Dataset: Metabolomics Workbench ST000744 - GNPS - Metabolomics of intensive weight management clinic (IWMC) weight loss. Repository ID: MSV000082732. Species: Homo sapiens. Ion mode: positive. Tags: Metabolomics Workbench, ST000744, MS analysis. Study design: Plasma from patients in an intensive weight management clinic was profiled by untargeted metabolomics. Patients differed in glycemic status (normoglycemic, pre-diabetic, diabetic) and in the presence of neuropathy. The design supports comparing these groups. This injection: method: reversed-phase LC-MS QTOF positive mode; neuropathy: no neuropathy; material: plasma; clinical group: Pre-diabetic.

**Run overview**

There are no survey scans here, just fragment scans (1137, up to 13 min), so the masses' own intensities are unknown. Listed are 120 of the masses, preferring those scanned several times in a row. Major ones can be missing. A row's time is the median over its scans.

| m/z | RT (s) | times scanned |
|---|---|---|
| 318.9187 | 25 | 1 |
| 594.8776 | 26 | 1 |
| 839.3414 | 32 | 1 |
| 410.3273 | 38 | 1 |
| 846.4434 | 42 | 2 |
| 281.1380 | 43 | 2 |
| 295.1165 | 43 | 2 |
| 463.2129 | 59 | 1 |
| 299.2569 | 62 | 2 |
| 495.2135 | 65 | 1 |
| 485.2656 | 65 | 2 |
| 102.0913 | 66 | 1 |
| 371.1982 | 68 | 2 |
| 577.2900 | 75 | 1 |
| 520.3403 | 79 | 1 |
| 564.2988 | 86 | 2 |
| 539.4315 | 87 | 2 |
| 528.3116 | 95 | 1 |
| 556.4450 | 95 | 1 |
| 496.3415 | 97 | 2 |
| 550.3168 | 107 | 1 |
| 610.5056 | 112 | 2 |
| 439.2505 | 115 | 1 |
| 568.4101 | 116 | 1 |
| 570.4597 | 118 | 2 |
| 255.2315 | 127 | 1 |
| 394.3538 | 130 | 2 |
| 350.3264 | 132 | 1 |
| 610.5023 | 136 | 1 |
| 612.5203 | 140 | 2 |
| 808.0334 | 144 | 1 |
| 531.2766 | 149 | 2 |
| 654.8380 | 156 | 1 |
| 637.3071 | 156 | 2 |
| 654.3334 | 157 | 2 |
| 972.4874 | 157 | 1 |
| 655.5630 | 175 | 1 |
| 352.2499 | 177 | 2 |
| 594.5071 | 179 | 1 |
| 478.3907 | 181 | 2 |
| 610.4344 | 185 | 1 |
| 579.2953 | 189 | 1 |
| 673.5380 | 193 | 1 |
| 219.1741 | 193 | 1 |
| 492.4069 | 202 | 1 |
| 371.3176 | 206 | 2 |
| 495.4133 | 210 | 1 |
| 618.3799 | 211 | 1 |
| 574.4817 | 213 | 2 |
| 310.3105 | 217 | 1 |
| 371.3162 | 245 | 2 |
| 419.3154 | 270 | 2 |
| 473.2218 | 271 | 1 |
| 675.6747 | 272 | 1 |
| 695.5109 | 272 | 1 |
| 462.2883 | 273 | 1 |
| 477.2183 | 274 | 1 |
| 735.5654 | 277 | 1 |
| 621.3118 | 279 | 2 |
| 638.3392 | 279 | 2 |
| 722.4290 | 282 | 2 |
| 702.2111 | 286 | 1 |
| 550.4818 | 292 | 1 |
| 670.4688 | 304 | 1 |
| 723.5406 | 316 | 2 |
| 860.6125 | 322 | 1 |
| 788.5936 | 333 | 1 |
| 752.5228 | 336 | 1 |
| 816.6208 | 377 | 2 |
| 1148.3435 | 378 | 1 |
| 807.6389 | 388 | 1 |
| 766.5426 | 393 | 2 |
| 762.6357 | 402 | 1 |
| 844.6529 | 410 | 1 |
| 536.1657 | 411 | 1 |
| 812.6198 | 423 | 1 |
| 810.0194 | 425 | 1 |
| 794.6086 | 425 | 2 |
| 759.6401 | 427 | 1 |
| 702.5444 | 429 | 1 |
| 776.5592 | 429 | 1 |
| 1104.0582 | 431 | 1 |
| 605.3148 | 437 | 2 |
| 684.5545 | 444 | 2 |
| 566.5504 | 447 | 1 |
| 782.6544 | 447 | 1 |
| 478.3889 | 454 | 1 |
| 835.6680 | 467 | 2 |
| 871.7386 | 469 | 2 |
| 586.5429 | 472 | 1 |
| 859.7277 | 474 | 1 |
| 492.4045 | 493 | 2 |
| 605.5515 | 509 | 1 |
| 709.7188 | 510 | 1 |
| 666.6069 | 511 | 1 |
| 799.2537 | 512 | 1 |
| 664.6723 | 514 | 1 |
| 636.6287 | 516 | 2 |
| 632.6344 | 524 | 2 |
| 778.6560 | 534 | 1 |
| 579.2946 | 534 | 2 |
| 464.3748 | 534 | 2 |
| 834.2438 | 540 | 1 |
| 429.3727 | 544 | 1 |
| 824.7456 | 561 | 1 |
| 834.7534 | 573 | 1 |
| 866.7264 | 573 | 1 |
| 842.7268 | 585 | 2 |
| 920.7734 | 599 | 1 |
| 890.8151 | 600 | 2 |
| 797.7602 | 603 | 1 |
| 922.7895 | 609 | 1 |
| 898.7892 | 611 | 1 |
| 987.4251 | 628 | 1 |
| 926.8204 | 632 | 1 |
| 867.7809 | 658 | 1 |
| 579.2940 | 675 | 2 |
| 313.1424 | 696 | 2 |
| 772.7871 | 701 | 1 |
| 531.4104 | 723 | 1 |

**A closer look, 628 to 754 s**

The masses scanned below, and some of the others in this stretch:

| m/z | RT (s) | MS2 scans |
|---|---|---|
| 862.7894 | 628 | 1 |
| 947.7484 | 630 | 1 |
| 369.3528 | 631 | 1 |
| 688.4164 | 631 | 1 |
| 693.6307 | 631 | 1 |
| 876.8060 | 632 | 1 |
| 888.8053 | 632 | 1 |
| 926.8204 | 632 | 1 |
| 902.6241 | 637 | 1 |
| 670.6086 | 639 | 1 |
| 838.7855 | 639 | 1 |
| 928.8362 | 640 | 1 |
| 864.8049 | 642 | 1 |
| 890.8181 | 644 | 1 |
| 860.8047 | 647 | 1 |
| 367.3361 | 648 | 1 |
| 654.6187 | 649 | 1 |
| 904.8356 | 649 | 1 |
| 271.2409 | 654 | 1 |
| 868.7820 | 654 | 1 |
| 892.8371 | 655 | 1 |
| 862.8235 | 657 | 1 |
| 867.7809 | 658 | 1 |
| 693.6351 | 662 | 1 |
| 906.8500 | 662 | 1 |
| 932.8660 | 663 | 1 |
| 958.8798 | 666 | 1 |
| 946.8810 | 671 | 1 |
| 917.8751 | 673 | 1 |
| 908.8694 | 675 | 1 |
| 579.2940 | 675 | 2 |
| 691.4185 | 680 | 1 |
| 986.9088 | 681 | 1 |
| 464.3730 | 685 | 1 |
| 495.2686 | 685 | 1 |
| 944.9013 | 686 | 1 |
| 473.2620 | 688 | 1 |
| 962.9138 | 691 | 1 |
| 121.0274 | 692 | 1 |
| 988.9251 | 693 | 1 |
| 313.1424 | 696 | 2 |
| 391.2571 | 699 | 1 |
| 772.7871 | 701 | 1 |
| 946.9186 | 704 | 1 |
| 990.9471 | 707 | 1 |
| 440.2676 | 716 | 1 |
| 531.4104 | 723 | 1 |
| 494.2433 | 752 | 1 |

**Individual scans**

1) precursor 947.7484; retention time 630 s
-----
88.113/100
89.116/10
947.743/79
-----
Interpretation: Composition C59H104KO6+; not identified further. This ion alone may not settle the call.

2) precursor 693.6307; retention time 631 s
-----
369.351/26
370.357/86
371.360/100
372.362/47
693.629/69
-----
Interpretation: Candidate ion formulas, none certain: C46H81N2O2+ 0.47. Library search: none.

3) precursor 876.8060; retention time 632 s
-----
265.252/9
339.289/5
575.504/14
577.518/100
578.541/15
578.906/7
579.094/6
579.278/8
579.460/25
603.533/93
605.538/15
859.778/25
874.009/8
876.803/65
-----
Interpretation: Level 3: TG 52:2 | C55H102O6 | [M+NH4]+.
Peak assignments: m/z 876.803 C55H106NO6+ (precursor); m/z 859.778 C55H103O6+ loss of NH3; m/z 603.533 C39H71O4+; m/z 579.460 C35H63O6+; m/z 577.518 C37H69O4+; m/z 575.504 C37H67O4+; m/z 339.289 C21H39O3+; m/z 265.252 C18H33O+

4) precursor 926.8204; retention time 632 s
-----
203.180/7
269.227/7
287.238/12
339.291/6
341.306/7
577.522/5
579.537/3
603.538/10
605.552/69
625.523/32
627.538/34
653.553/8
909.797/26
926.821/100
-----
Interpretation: Composition C59H108NO6+; not identified further. Estimated probability 1.00.
Peak assignments: m/z 926.821 C59H108NO6+ (precursor); m/z 653.553 C43H73O4+; m/z 627.538 C41H71O4+; m/z 625.523 C41H69O4+; m/z 603.538 C39H71O4+; m/z 341.306 C21H41O3+; m/z 287.238 C20H31O+; m/z 269.227 C20H29+; m/z 203.180 C15H23+

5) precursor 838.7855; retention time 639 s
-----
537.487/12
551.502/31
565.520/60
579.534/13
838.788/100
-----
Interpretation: Level 3: TG 49:0 | C52H100O6 | [M+NH4]+. Sum composition; the individual chains are not resolved.
Peak assignments: m/z 838.788 C52H104NO6+ (precursor); m/z 579.534 C37H71O4+; m/z 565.520 C36H69O4+; m/z 551.502 C35H67O4+; m/z 537.487 C34H65O4+

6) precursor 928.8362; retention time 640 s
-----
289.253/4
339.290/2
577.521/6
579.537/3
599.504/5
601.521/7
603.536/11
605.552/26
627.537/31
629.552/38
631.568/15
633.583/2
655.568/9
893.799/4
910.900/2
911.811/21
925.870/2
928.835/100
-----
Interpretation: triacylglycerol; TG 56:4; C59H106O6; [M+NH4]+.
Peak assignments: m/z 928.835 C59H110NO6+ (precursor); m/z 911.811 C59H107O6+ loss of NH3; m/z 893.799 C59H105O5+ loss of H2O + NH3; m/z 655.568 C43H75O4+; m/z 633.583 C41H77O4+; m/z 631.568 C41H75O4+; m/z 629.552 C41H73O4+; m/z 627.537 C41H71O4+; m/z 605.552 C39H73O4+; m/z 603.536 C39H71O4+; m/z 601.521 C39H69O4+; m/z 599.504 C39H67O4+; m/z 577.521 C37H69O4+; m/z 339.290 C21H39O3+; m/z 289.253 C20H33O+

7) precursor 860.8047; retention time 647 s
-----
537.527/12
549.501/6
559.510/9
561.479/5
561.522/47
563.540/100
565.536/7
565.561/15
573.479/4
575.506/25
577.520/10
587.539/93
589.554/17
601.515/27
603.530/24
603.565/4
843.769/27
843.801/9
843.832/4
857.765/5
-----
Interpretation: Composition C55H106NO5+; not identified further. Estimated probability 0.99. Class: Glycerolipids.
Peak assignments: m/z 603.530 C39H71O4+; m/z 589.554 C39H73O3+; m/z 587.539 C39H71O3+; m/z 577.520 C37H69O4+; m/z 575.506 C37H67O4+; m/z 563.540 C37H71O3+; m/z 561.522 C37H69O3+; m/z 559.510 C37H67O3+; m/z 537.527 C35H69O3+

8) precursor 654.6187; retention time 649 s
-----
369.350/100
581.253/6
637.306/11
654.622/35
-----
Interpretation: cholesteryl ester; CE 17:1; C44H76O2; [M+NH4]+. The chain is known only by its carbons and double bonds.
Peak assignments: m/z 654.622 C44H80NO2+ (precursor); m/z 369.350 C27H45+

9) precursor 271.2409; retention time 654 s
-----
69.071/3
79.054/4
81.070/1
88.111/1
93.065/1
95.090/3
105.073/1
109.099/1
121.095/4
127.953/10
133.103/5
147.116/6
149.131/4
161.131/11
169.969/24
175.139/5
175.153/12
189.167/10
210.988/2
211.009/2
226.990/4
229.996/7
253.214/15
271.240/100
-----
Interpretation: Small ions: 79.054 C6H7+, 69.071 C5H9+. No formula scored well. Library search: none.

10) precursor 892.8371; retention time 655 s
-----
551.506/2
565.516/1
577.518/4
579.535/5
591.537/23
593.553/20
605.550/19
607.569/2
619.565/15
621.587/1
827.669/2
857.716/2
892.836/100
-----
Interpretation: [M+NH4]+ of TG 53:1, C56H106O6 (rule-based lipid annotation).
Peak assignments: m/z 892.836 C56H110NO6+ (precursor); m/z 619.565 C40H75O4+; m/z 607.569 C39H75O4+; m/z 605.550 C39H73O4+; m/z 593.553 C38H73O4+; m/z 591.537 C38H71O4+; m/z 579.535 C37H71O4+; m/z 577.518 C37H69O4+; m/z 565.516 C36H69O4+; m/z 551.506 C35H67O4+

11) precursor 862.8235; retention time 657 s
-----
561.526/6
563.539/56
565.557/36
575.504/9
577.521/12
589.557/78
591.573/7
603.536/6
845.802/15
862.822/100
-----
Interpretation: [M+NH4]+ of C55H104O5. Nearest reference: TG O-52:2; the fit is partial.
Peak assignments: m/z 862.822 C55H108NO5+ (precursor); m/z 589.557 C39H73O3+; m/z 565.557 C37H73O3+; m/z 563.539 C37H71O3+; m/z 561.526 C37H69O3+

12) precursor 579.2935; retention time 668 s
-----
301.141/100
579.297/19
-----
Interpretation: Tentative composition C32H44NaO8+. Estimated probability 0.82.

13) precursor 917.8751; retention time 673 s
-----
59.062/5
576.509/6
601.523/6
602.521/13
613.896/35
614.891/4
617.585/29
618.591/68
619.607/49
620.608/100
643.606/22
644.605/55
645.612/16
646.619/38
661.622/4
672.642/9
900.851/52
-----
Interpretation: Tentative composition C59H114NO5+.

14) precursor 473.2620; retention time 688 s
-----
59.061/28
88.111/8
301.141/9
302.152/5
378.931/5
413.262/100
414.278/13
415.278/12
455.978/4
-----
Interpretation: Small ions: 88.111 C5H14N+, 59.061 C2H7N2+. No formula scored well. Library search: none.

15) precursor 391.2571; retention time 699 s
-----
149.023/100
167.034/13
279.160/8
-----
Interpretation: Candidate ion formulas, none certain: C22H35N2O4+ 0.10. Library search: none.

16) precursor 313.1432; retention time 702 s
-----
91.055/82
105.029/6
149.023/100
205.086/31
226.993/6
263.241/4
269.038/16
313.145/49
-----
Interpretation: [M+H]+ of C19H20O4; probably Benzyl butyl phthalate, CCCCOC(=O)c1ccccc1C(=O)OCc1ccccc1 or a near isomer. Estimated probability 0.79.
Candidates for C19H20O4 [M+H]+, with the chance of each: Benzyl butyl phthalate, CCCCOC(=O)c1ccccc1C(=O)OCc1ccccc1, p=44%; other, p=56%
Peak assignments: m/z 313.145 C19H21O4+ (precursor); m/z 205.086 C12H13O3+ loss of C7H8O; m/z 149.023 C8H5O3+ loss of C11H16O; m/z 91.055 C7H7+

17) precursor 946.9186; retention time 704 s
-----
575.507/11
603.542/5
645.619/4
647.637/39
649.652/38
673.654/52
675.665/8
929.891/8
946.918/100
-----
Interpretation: Composition C61H120NO5+; not identified further. Estimated probability 0.98. Class: Glycerolipids.
Peak assignments: m/z 946.918 C61H120NO5+ (precursor); m/z 929.891 C61H117O5+ loss of NH3; m/z 675.665 C45H87O3+; m/z 649.652 C43H85O3+; m/z 647.637 C43H83O3+; m/z 645.619 C43H81O3+

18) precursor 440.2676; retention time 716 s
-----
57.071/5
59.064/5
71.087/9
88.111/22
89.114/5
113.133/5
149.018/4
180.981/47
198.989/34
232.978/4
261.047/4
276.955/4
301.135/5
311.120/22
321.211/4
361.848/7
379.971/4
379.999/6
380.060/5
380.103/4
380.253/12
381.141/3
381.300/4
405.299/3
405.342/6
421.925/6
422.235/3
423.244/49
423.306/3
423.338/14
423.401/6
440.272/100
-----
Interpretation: Candidate ion formulas, none certain: C20H42NO7S+ 0.62. Assuming C20H42NO7S+: assigned ions: 423.244 C20H39O7S+, 198.989 C4H7O7S+, 180.981 C4H5O6S+, 113.133 C8H17+. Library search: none.

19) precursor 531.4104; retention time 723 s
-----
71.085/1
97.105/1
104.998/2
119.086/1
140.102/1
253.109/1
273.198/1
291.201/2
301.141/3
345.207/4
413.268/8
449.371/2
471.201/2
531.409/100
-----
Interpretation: Tentative composition C30H59O5S+.

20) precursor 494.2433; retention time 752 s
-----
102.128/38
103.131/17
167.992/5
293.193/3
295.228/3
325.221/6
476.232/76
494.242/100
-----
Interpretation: Losses from the precursor: H2O to 476.232. Small ions: 102.128 C6H16N+. Candidate ion formulas, none certain: C22H40NO9S+ 0.17. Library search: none.

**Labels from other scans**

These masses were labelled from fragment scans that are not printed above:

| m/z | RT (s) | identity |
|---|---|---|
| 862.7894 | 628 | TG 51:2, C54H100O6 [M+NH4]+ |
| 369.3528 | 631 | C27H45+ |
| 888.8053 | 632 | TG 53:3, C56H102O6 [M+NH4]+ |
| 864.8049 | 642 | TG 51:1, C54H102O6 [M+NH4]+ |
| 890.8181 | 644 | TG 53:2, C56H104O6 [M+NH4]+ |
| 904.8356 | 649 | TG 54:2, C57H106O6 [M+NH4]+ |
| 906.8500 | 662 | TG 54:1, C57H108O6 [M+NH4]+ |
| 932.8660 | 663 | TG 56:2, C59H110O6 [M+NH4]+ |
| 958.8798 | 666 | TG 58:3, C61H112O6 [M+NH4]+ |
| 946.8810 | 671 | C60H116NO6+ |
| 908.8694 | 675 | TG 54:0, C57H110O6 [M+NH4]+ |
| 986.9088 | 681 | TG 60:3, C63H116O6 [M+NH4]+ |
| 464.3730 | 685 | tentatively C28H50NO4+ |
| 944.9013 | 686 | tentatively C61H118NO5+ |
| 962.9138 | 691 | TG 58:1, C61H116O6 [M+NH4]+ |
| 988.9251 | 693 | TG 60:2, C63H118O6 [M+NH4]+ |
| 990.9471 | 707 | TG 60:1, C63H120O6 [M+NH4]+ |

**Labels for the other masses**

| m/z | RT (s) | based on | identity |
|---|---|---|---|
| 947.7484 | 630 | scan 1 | probably C59H104KO6+ |
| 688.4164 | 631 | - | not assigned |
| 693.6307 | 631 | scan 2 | not assigned |
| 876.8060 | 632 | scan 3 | TG 52:2, C55H102O6 [M+NH4]+ |
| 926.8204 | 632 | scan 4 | C59H108NO6+ |
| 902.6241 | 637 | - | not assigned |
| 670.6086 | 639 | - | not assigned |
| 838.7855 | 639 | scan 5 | TG 49:0, C52H100O6 [M+NH4]+ |
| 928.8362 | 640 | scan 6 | TG 56:4, C59H106O6 [M+NH4]+ |
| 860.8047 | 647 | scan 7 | C55H106NO5+ |
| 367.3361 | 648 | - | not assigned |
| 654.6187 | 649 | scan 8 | CE 17:1, C44H76O2 [M+NH4]+ |
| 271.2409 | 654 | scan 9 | not assigned |
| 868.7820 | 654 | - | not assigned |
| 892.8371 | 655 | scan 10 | TG 53:1, C56H106O6 [M+NH4]+ |
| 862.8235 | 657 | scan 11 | tentatively TG O-52:2 or an isomer, C55H104O5 [M+NH4]+ |
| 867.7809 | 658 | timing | probably [M+Na]+ of the molecule that gives 862.8235 (tentatively TG O-52:2 or an isomer) |
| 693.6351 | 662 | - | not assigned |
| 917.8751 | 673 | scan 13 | perhaps an isotope peak of C59H114NO5+ |
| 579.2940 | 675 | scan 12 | tentatively C32H44NaO8+ |
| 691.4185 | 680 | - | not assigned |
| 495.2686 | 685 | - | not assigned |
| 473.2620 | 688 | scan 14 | not assigned |
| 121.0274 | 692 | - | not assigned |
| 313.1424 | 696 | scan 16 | likely Benzyl butyl phthalate or an isomer, C19H20O4 [M+H]+, usually a lab contaminant |
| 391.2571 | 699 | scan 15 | not assigned |
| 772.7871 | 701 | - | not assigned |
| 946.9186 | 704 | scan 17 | C61H120NO5+ |
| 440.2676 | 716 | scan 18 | not assigned |
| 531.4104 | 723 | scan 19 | tentatively C30H59O5S+ |
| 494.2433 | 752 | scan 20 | not assigned |

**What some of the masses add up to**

- At 657 s, 2 masses probably come from one molecule, tentatively TG O-52:2 or an isomer (C55H104O5): 862.8235 [M+NH4]+ and 867.7809 [M+Na]+.